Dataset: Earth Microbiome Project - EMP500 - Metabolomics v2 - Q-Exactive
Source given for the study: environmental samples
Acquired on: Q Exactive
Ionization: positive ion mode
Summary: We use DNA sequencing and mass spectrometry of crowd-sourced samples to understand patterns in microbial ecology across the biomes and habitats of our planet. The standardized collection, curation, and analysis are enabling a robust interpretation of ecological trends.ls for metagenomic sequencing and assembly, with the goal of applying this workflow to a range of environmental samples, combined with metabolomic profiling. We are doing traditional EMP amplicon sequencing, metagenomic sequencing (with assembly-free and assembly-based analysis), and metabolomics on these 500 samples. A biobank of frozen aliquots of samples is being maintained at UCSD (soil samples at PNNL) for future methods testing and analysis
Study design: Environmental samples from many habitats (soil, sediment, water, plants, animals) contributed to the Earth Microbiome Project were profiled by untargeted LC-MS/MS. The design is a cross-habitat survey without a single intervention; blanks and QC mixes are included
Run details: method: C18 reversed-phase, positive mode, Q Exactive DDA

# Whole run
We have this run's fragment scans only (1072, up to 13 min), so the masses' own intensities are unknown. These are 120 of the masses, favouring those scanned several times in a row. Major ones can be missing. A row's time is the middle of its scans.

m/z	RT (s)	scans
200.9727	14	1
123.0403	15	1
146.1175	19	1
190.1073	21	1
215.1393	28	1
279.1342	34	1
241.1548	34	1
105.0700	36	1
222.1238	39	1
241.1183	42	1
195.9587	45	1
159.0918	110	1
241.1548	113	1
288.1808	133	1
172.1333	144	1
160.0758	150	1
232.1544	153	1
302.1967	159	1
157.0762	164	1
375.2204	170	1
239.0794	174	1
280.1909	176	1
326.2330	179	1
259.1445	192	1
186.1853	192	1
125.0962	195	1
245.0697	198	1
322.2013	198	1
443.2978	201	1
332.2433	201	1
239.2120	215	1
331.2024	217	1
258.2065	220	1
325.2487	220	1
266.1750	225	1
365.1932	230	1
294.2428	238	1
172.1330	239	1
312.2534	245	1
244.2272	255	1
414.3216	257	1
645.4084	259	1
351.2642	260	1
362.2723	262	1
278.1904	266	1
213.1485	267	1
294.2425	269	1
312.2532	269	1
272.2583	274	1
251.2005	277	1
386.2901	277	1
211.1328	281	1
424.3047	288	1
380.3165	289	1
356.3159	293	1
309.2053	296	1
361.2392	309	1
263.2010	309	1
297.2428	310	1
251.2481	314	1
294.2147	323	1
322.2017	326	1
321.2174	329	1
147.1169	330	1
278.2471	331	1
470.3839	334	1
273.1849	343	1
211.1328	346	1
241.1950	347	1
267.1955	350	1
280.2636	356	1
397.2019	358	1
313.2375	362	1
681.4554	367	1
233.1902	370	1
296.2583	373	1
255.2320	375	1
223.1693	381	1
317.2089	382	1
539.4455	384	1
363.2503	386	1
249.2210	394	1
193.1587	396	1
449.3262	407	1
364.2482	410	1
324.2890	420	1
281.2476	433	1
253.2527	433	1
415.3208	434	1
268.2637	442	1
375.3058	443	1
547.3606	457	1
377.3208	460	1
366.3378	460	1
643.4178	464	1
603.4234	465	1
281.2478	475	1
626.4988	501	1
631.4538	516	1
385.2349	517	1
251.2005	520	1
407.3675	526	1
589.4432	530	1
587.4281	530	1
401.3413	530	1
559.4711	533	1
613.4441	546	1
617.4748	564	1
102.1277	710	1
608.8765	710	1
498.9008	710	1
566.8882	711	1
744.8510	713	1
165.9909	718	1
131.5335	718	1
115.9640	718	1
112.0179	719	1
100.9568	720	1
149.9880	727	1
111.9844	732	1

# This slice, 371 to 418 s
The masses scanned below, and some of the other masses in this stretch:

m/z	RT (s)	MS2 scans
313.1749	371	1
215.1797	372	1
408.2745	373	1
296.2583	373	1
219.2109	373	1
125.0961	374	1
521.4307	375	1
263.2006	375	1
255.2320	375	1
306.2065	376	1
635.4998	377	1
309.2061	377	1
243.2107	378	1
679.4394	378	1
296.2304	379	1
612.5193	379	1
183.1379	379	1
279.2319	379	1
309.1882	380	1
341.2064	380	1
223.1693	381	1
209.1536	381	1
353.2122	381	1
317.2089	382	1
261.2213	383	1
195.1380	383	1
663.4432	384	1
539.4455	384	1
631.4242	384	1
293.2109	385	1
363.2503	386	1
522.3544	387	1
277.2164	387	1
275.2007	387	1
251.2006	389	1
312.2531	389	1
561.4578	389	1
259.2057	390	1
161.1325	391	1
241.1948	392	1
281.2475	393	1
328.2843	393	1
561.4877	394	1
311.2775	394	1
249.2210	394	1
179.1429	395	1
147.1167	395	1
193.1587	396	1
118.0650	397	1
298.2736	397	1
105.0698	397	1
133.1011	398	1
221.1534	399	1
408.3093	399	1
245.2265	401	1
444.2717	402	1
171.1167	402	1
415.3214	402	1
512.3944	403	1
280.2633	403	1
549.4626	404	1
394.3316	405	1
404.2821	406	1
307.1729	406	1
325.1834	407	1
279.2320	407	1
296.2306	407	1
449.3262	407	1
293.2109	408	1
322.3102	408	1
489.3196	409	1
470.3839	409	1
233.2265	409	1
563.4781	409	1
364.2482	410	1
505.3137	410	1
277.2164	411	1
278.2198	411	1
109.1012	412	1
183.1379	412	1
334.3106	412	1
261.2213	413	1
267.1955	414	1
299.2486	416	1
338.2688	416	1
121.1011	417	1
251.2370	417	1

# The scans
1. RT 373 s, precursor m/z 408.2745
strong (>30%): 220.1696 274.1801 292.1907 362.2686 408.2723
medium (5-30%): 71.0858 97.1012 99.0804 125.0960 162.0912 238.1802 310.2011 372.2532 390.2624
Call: Composition C23H38NO5+; not identified further.
Annotated peaks: 71.0858 C5H11+; 97.1012 C7H13+; 99.0804 C6H11O+; 125.0960 C8H13O+; 162.0912 C10H12NO+; 220.1696 C14H22NO+; 238.1802 C14H24NO2+; 274.1801 C17H24NO2+; 292.1907 C17H26NO3+; 310.2011 C17H28NO4+; 362.2686 C22H36NO3+; 372.2532 C23H34NO3+; 408.2723 C23H38NO5+ (precursor)

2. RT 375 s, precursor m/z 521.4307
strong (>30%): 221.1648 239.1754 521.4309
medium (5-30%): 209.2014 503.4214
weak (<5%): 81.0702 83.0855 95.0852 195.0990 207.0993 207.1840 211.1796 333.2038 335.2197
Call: Ion formula probably C31H57N2O4+.
Annotated peaks: 83.0855 C6H11+; 95.0852 C7H11+; 209.2014 C13H25N2+; 211.1796 C12H23N2O+; 221.1648 C13H21N2O+; 239.1754 C13H23N2O2+; 503.4214 C31H55N2O3+; 521.4309 C31H57N2O4+ (precursor)

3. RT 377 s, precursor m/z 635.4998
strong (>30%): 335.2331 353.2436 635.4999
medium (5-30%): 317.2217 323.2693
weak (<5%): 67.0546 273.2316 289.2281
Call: Ranked ion formulas (unconfirmed): C37H67N2O6+, score 0.83. Under C37H67N2O6+: assigned product ions: 353.2436 C19H33N2O4+, 335.2331 C19H31N2O3+, 323.2693 C19H35N2O2+, 317.2217 C19H29N2O2+.

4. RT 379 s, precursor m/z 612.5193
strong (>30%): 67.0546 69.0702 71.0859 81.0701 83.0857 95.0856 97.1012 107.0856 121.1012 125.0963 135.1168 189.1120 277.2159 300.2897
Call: Ion C36H70NO6+; neutral C36H69NO6, RDBE 3; structure open.
Annotated peaks: 67.0546 C5H7+; 69.0702 C5H9+; 71.0859 C5H11+; 81.0701 C6H9+; 83.0857 C6H11+; 95.0856 C7H11+; 97.1012 C7H13+; 107.0856 C8H11+; 125.0963 C8H13O+; 135.1168 C10H15+; 189.1120 C9H17O4+; 277.2159 C18H29O2+; 300.2897 C18H38NO2+

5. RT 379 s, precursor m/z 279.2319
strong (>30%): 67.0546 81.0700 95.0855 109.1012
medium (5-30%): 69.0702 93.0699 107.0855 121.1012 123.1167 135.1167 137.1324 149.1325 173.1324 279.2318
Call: Composition C18H31O2+; not identified further. Likely class: Fatty Acyls.
Annotated peaks: 67.0546 C5H7+; 69.0702 C5H9+; 81.0700 C6H9+; 93.0699 C7H9+; 95.0855 C7H11+; 107.0855 C8H11+; 109.1012 C8H13+; 123.1167 C9H15+; 135.1167 C10H15+; 137.1324 C10H17+; 149.1325 C11H17+; 279.2318 C18H31O2+ (precursor)

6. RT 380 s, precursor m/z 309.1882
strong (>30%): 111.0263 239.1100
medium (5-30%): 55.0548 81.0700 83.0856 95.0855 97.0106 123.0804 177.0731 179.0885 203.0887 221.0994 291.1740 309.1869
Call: Level 4: C18H29O2S+.
Annotated peaks: 55.0548 C4H7+; 81.0700 C6H9+; 83.0856 C6H11+; 95.0855 C7H11+; 97.0106 C5H5S+; 111.0263 C6H7S+; 123.0804 C8H11O+; 177.0731 C11H13S+; 179.0885 C11H15S+; 221.0994 C13H17OS+; 239.1100 C13H19O2S+; 309.1869 C18H29O2S+ (precursor)

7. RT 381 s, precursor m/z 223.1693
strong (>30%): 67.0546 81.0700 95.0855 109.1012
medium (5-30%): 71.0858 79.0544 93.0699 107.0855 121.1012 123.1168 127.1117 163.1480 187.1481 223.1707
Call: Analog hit: FA 20:2;O | [M+H-H2O]+ | delta -84.0939 | -C6H12. That gives C14H23O2+. The link is tentative.
Annotated peaks: 67.0546 C5H7+; 71.0858 C5H11+; 79.0544 C6H7+; 81.0700 C6H9+; 93.0699 C7H9+; 95.0855 C7H11+; 107.0855 C8H11+; 109.1012 C8H13+; 123.1168 C9H15+; 163.1480 C12H19+; 187.1481 C14H19+; 223.1707 C14H23O2+ (precursor)

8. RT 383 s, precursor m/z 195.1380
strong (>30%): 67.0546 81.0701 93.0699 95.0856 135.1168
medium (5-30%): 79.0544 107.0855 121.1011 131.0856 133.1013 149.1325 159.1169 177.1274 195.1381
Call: Composition C12H19O2+; not identified further.
Annotated peaks: 67.0546 C5H7+; 79.0544 C6H7+; 81.0701 C6H9+; 93.0699 C7H9+; 95.0856 C7H11+; 107.0855 C8H11+; 131.0856 C10H11+; 133.1013 C10H13+; 135.1168 C10H15+; 149.1325 C11H17+; 159.1169 C12H15+; 177.1274 C12H17O+; 195.1381 C12H19O2+ (precursor)

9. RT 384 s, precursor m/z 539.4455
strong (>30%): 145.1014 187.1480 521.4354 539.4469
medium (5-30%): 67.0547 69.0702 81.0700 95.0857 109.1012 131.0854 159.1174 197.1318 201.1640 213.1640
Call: Ion formula probably C36H59O3+.
Annotated peaks: 67.0547 C5H7+; 69.0702 C5H9+; 81.0700 C6H9+; 95.0857 C7H11+; 109.1012 C8H13+; 131.0854 C10H11+; 145.1014 C11H13+; 159.1174 C12H15+; 187.1480 C14H19+; 197.1318 C15H17+; 201.1640 C15H21+; 213.1640 C16H21+; 521.4354 C36H57O2+; 539.4469 C36H59O3+ (precursor)

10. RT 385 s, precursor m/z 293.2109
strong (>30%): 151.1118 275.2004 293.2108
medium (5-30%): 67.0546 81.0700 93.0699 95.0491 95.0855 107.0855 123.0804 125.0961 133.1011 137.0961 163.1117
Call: Composition C18H29O3+; not identified further. Likely class: Fatty Acyls.
Annotated peaks: 67.0546 C5H7+; 81.0700 C6H9+; 93.0699 C7H9+; 95.0491 C6H7O+; 95.0855 C7H11+; 107.0855 C8H11+; 123.0804 C8H11O+; 125.0961 C8H13O+; 133.1011 C10H13+; 137.0961 C9H13O+; 151.1118 C10H15O+; 163.1117 C11H15O+; 275.2004 C18H27O2+; 293.2108 C18H29O3+ (precursor)

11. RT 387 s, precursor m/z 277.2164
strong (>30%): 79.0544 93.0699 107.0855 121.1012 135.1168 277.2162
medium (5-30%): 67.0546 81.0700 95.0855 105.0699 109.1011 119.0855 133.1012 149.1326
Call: Composition C18H29O2+; not identified further.
Annotated peaks: 67.0546 C5H7+; 79.0544 C6H7+; 81.0700 C6H9+; 93.0699 C7H9+; 95.0855 C7H11+; 105.0699 C8H9+; 107.0855 C8H11+; 109.1011 C8H13+; 119.0855 C9H11+; 133.1012 C10H13+; 135.1168 C10H15+; 149.1326 C11H17+; 277.2162 C18H29O2+ (precursor)

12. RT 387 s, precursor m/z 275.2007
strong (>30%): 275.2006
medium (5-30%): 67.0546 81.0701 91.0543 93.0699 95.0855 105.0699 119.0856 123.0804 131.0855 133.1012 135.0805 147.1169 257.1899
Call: Composition C18H27O2+; not identified further.
Annotated peaks: 67.0546 C5H7+; 81.0701 C6H9+; 91.0543 C7H7+; 93.0699 C7H9+; 95.0855 C7H11+; 105.0699 C8H9+; 119.0856 C9H11+; 123.0804 C8H11O+; 131.0855 C10H11+; 133.1012 C10H13+; 135.0805 C9H11O+; 147.1169 C11H15+; 257.1899 C18H25O+; 275.2006 C18H27O2+ (precursor)

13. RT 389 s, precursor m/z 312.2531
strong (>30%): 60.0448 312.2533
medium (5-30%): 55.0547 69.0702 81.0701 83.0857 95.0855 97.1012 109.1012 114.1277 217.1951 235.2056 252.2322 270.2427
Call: Composition C18H34NO3+; not identified further.
Annotated peaks: 55.0547 C4H7+; 60.0448 C2H6NO+; 69.0702 C5H9+; 81.0701 C6H9+; 83.0857 C6H11+; 95.0855 C7H11+; 97.1012 C7H13+; 109.1012 C8H13+; 114.1277 C7H16N+; 217.1951 C16H25+; 235.2056 C16H27O+; 252.2322 C16H30NO+; 270.2427 C16H32NO2+; 312.2533 C18H34NO3+ (precursor)

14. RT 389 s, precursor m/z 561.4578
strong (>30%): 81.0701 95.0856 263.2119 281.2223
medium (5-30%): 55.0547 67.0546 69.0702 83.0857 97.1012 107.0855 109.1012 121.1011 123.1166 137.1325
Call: Low-mass fragments fit 137.1325 C10H17+, 123.1166 C9H15+, 109.1012 C8H13+, 107.0855 C8H11+, 97.1012 C7H13+, 95.0856 C7H11+, 83.0857 C6H11+, 81.0701 C6H9+, 69.0702 C5H9+, 67.0546 C5H7+.

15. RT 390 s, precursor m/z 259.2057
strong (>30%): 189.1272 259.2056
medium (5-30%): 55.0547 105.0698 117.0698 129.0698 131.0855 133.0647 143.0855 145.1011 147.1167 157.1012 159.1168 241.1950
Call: Composition C18H27O+; not identified further.
Annotated peaks: 55.0547 C4H7+; 105.0698 C8H9+; 117.0698 C9H9+; 129.0698 C10H9+; 131.0855 C10H11+; 133.0647 C9H9O+; 143.0855 C11H11+; 145.1011 C11H13+; 147.1167 C11H15+; 157.1012 C12H13+; 159.1168 C12H15+; 189.1272 C13H17O+; 241.1950 C18H25+; 259.2056 C18H27O+ (precursor)

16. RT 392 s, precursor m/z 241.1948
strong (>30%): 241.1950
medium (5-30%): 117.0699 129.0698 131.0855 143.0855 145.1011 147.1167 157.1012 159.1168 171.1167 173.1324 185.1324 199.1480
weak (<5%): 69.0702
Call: Composition C18H25+; not identified further.
Annotated peaks: 69.0702 C5H9+; 117.0699 C9H9+; 129.0698 C10H9+; 131.0855 C10H11+; 143.0855 C11H11+; 145.1011 C11H13+; 147.1167 C11H15+; 157.1012 C12H13+; 159.1168 C12H15+; 171.1167 C13H15+; 173.1324 C13H17+; 185.1324 C14H17+; 199.1480 C15H19+; 241.1950 C18H25+ (precursor)

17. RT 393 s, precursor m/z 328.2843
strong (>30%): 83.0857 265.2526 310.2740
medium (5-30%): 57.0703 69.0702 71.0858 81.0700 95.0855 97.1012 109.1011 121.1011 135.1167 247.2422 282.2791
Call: Composition C19H38NO3+; not identified further.
Annotated peaks: 57.0703 C4H9+; 69.0702 C5H9+; 71.0858 C5H11+; 81.0700 C6H9+; 83.0857 C6H11+; 95.0855 C7H11+; 97.1012 C7H13+; 109.1011 C8H13+; 135.1167 C10H15+; 247.2422 C18H31+; 265.2526 C18H33O+; 282.2791 C18H36NO+; 310.2740 C19H36NO2+

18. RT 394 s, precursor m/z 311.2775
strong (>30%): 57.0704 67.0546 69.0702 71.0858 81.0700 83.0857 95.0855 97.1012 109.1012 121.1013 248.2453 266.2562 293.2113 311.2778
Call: Composition C19H36NO2+; not identified further. The selected precursor is its M+1 isotope peak.

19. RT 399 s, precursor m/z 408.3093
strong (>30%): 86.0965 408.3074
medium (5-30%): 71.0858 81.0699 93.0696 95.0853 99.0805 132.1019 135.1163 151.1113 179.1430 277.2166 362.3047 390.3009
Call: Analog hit: FA 16:2 amide of leucine | [M+H]+ | delta +42.0106 | +C2H2O. That gives C24H41NO4 ([M+H]+). The scaffold is a hypothesis.
Annotated peaks: 71.0858 C5H11+; 81.0699 C6H9+; 86.0965 C5H12N+; 93.0696 C7H9+; 95.0853 C7H11+; 99.0805 C6H11O+; 132.1019 C6H14NO2+; 135.1163 C10H15+; 151.1113 C10H15O+; 179.1430 C12H19O+; 277.2166 C18H29O2+; 362.3047 C23H40NO2+; 408.3074 C24H42NO4+ (precursor)

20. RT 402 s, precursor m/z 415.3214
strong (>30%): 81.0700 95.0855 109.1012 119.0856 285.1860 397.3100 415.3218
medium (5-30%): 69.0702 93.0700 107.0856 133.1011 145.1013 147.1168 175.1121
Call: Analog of 7-Oxocholesterol (CC(C)CCCC(C)C1CCC2C3C(=O)C=C4CC(O)CCC4(C)C3CCC12C); mass difference +13.9793, +O -H2. Formula C27H42O3, [M+H]+. The formula is firmer than the structure.
Annotated peaks: 69.0702 C5H9+; 81.0700 C6H9+; 93.0700 C7H9+; 95.0855 C7H11+; 107.0856 C8H11+; 109.1012 C8H13+; 119.0856 C9H11+; 133.1011 C10H13+; 145.1013 C11H13+; 147.1168 C11H15+; 175.1121 C12H15O+; 397.3100 C27H41O2+; 415.3218 C27H43O3+ (precursor)

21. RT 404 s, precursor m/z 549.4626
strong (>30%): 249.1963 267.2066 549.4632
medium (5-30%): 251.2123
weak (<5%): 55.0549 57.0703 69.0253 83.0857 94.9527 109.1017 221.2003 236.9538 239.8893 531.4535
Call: Ion formula probably C33H61N2O4+.
Annotated peaks: 83.0857 C6H11+; 221.2003 C14H25N2+; 249.1963 C15H25N2O+; 251.2123 C15H27N2O+; 267.2066 C15H27N2O2+; 531.4535 C33H59N2O3+; 549.4632 C33H61N2O4+ (precursor)

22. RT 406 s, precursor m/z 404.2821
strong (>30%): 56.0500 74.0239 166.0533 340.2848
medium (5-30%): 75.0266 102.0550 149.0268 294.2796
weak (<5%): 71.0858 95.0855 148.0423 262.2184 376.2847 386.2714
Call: Ion C21H42NO4S+, likely [M+H]+ of C21H41NO4S; structure open. Likely class: Carboxylic acids and derivatives.
Annotated peaks: 56.0500 C3H6N+; 74.0239 C2H4NO2+; 75.0266 C3H7S+; 102.0550 C4H8NO2+; 149.0268 C5H9O3S+; 166.0533 C5H12NO3S+; 294.2796 C19H36NO+; 340.2848 C20H38NO3+
Ranked candidates for C21H41NO4S [M+H]+: 2-(hexadecanoylamino)-4-methylsulfinylbutanoic acid, CCCCCCCCCCCCCCCC(=O)NC(CCS(C)=O)C(=O)O (in silico): 0.16; not listed: 0.84

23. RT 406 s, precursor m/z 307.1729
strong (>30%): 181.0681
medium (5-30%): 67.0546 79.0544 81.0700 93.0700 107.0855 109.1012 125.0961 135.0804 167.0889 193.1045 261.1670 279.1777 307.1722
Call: Composition C18H27O2S+; not identified further. Likely class: Organooxygen compounds.
Annotated peaks: 67.0546 C5H7+; 79.0544 C6H7+; 81.0700 C6H9+; 93.0700 C7H9+; 107.0855 C8H11+; 109.1012 C8H13+; 125.0961 C8H13O+; 135.0804 C9H11O+; 167.0889 C10H15S+; 181.0681 C10H13OS+; 193.1045 C12H17S+; 261.1670 C17H25S+; 279.1777 C17H27OS+; 307.1722 C18H27O2S+ (precursor)

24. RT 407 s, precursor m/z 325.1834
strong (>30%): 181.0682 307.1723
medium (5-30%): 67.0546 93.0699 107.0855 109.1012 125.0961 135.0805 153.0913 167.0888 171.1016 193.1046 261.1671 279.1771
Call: Composition C18H29O3S+; not identified further.
Annotated peaks: 67.0546 C5H7+; 93.0699 C7H9+; 107.0855 C8H11+; 109.1012 C8H13+; 125.0961 C8H13O+; 135.0805 C9H11O+; 153.0913 C9H13O2+; 167.0888 C10H15S+; 171.1016 C9H15O3+; 181.0682 C10H13OS+; 193.1046 C12H17S+; 261.1671 C17H25S+; 279.1771 C17H27OS+; 307.1723 C18H27O2S+

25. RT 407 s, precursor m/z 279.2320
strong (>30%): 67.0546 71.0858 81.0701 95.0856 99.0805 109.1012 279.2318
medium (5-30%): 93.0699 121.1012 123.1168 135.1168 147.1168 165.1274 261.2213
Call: Composition C18H31O2+; not identified further. Likely class: Fatty Acyls.
Annotated peaks: 67.0546 C5H7+; 71.0858 C5H11+; 81.0701 C6H9+; 93.0699 C7H9+; 95.0856 C7H11+; 99.0805 C6H11O+; 109.1012 C8H13+; 123.1168 C9H15+; 135.1168 C10H15+; 147.1168 C11H15+; 165.1274 C11H17O+; 261.2213 C18H29O+; 279.2318 C18H31O2+ (precursor)

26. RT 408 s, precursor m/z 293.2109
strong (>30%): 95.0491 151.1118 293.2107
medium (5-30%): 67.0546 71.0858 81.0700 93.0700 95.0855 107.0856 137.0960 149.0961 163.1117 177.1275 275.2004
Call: Composition C18H29O3+; not identified further.
Annotated peaks: 67.0546 C5H7+; 71.0858 C5H11+; 81.0700 C6H9+; 93.0700 C7H9+; 95.0491 C6H7O+; 95.0855 C7H11+; 107.0856 C8H11+; 137.0960 C9H13O+; 149.0961 C10H13O+; 151.1118 C10H15O+; 163.1117 C11H15O+; 177.1275 C12H17O+; 275.2004 C18H27O2+; 293.2107 C18H29O3+ (precursor)

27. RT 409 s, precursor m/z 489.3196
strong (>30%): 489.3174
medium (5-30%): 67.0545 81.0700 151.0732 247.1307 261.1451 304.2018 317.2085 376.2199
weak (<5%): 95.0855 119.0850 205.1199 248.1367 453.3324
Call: Low-mass fragments fit 95.0855 C7H11+, 81.0700 C6H9+, 67.0545 C5H7+.

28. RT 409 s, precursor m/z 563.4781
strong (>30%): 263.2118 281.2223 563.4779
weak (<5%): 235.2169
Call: Ion formula probably C34H63N2O4+.
Annotated peaks: 263.2118 C16H27N2O+; 281.2223 C16H29N2O2+; 563.4779 C34H63N2O4+ (precursor)

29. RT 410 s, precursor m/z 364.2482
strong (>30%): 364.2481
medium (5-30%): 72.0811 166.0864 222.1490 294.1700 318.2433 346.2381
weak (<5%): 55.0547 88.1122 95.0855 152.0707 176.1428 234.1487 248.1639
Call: Ion C21H34NO4+, likely [M+H]+ of C21H33NO4; structure open.
Annotated peaks: 55.0547 C4H7+; 72.0811 C4H10N+; 88.1122 C5H14N+; 95.0855 C7H11+; 152.0707 C8H10NO2+; 166.0864 C9H12NO2+; 176.1428 C12H18N+; 222.1490 C13H20NO2+; 234.1487 C14H20NO2+; 248.1639 C15H22NO2+; 294.1700 C16H24NO4+; 318.2433 C20H32NO2+; 346.2381 C21H32NO3+; 364.2481 C21H34NO4+ (precursor)

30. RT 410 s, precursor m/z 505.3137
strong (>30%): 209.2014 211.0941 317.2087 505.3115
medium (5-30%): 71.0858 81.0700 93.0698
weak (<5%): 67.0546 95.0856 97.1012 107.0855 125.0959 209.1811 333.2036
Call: Ion C27H46NaO7+, likely [M+Na]+ of C27H46O7; structure open. A better scan would help confirm this.
Annotated peaks: 67.0546 C5H7+; 71.0858 C5H11+; 81.0700 C6H9+; 93.0698 C7H9+; 95.0856 C7H11+; 97.1012 C7H13+; 125.0959 C8H13O+; 211.0941 C9H16NaO4+; 317.2087 C18H30NaO3+; 333.2036 C18H30NaO4+; 505.3115 C27H46NaO7+ (precursor)

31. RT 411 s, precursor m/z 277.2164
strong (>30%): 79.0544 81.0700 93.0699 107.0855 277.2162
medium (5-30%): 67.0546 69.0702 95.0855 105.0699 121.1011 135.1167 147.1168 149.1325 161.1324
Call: Composition C18H29O2+; not identified further.
Annotated peaks: 67.0546 C5H7+; 69.0702 C5H9+; 79.0544 C6H7+; 81.0700 C6H9+; 93.0699 C7H9+; 95.0855 C7H11+; 105.0699 C8H9+; 107.0855 C8H11+; 135.1167 C10H15+; 147.1168 C11H15+; 149.1325 C11H17+; 161.1324 C12H17+; 277.2162 C18H29O2+ (precursor)

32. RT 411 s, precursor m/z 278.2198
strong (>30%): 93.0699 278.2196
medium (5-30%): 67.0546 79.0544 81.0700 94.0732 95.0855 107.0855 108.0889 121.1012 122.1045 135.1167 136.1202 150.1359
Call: Composition C18H29O2+; not identified further. The selected precursor is its M+1 isotope peak.

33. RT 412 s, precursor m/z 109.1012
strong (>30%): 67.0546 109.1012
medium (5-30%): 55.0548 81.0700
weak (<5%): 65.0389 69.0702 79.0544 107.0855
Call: Composition C8H13+; not identified further.
Annotated peaks: 55.0548 C4H7+; 67.0546 C5H7+; 81.0700 C6H9+; 109.1012 C8H13+ (precursor)

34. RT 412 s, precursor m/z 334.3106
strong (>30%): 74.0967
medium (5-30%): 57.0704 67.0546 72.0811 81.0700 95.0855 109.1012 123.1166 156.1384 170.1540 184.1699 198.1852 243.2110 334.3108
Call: Composition C22H40NO+; not identified further.
Annotated peaks: 57.0704 C4H9+; 67.0546 C5H7+; 72.0811 C4H10N+; 74.0967 C4H12N+; 81.0700 C6H9+; 95.0855 C7H11+; 109.1012 C8H13+; 123.1166 C9H15+; 156.1384 C9H18NO+; 170.1540 C10H20NO+; 184.1699 C11H22NO+; 198.1852 C12H24NO+; 334.3108 C22H40NO+ (precursor)

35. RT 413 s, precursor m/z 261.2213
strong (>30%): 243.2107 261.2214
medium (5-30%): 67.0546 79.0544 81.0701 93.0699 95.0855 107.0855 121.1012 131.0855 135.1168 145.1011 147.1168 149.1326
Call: Composition C18H29O+; not identified further. Likely class: Fatty Acyls.
Annotated peaks: 67.0546 C5H7+; 79.0544 C6H7+; 81.0701 C6H9+; 93.0699 C7H9+; 95.0855 C7H11+; 107.0855 C8H11+; 131.0855 C10H11+; 135.1168 C10H15+; 145.1011 C11H13+; 147.1168 C11H15+; 149.1326 C11H17+; 243.2107 C18H27+; 261.2214 C18H29O+ (precursor)

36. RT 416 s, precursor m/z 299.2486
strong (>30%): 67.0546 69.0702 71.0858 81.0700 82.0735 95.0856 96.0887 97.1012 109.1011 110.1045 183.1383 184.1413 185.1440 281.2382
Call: Neutral losses: H2O to 281.2382. Low-mass fragments fit 109.1011 C8H13+, 97.1012 C7H13+, 95.0856 C7H11+, 81.0700 C6H9+, 71.0858 C5H11+, 69.0702 C5H9+, 67.0546 C5H7+.

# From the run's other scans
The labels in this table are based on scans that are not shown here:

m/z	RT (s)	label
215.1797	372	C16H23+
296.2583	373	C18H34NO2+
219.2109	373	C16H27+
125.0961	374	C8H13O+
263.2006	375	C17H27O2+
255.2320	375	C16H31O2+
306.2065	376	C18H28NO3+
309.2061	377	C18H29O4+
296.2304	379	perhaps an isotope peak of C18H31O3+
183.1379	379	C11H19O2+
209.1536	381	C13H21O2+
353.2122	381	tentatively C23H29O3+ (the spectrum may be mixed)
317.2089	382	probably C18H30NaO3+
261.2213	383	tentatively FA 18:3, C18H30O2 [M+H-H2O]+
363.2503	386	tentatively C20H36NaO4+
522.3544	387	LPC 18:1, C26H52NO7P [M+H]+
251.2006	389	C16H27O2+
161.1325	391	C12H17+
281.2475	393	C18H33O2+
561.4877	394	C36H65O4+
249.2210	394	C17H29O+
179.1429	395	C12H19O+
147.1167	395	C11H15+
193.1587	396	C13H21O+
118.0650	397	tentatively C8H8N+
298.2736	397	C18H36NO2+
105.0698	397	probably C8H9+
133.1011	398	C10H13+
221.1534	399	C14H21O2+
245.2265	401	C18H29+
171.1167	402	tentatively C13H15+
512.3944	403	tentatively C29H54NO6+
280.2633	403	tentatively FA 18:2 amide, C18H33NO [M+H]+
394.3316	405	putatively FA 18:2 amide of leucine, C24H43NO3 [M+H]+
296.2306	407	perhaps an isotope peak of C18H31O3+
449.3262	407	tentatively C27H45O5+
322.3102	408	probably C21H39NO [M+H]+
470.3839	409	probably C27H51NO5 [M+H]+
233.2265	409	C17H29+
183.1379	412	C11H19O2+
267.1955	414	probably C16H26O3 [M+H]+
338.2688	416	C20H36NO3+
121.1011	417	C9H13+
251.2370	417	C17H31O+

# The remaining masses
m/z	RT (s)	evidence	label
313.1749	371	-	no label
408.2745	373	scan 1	C23H38NO5+
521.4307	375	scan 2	tentatively C31H57N2O4+
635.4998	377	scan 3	no label
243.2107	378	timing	probably [M+H-2H2O]+ of the molecule that gives 261.2213 (tentatively FA 18:3)
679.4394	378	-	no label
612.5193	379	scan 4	C36H70NO6+
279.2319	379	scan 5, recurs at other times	C18H31O2+ (perhaps background, or a peak's tail)
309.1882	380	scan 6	C18H29O2S+
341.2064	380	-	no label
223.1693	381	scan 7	C14H23O2+
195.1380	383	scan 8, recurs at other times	C12H19O2+ (perhaps background, or a peak's tail)
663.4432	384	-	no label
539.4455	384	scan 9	tentatively C36H59O3+
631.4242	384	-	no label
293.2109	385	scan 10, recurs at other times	C18H29O3+ (perhaps background, or a peak's tail)
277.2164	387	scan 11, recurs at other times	C18H29O2+ (perhaps background, or a peak's tail)
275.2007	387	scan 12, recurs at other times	C18H27O2+ (perhaps background, or a peak's tail)
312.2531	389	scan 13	C18H34NO3+
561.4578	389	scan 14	no label
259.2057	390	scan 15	C18H27O+
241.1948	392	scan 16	C18H25+
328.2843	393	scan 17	C19H38NO3+
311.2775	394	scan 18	perhaps an isotope peak of C19H36NO2+
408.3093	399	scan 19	probably C24H41NO4 [M+H]+
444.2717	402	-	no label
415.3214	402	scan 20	probably C27H42O3 [M+H]+
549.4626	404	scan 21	tentatively C33H61N2O4+
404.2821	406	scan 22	probably C21H41NO4S [M+H]+
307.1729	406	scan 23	C18H27O2S+
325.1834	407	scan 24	C18H29O3S+
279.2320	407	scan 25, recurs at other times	C18H31O2+ (perhaps background, or a peak's tail)
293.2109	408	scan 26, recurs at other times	C18H29O3+ (perhaps background, or a peak's tail)
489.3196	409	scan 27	no label
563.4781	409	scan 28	tentatively C34H63N2O4+
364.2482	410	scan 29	probably C21H33NO4 [M+H]+
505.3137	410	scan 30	probably C27H46O7 [M+Na]+
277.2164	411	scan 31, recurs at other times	C18H29O2+ (perhaps background, or a peak's tail)
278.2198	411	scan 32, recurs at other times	perhaps an isotope peak of C18H29O2+ (perhaps background, or a peak's tail)
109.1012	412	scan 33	C8H13+
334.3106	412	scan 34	C22H40NO+
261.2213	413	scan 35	C18H29O+
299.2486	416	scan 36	no label

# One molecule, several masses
- At 383 s, 2 masses probably come from one molecule, tentatively FA 18:3 (C18H30O2): 261.2213 [M+H-H2O]+ and 243.2107 [M+H-2H2O]+.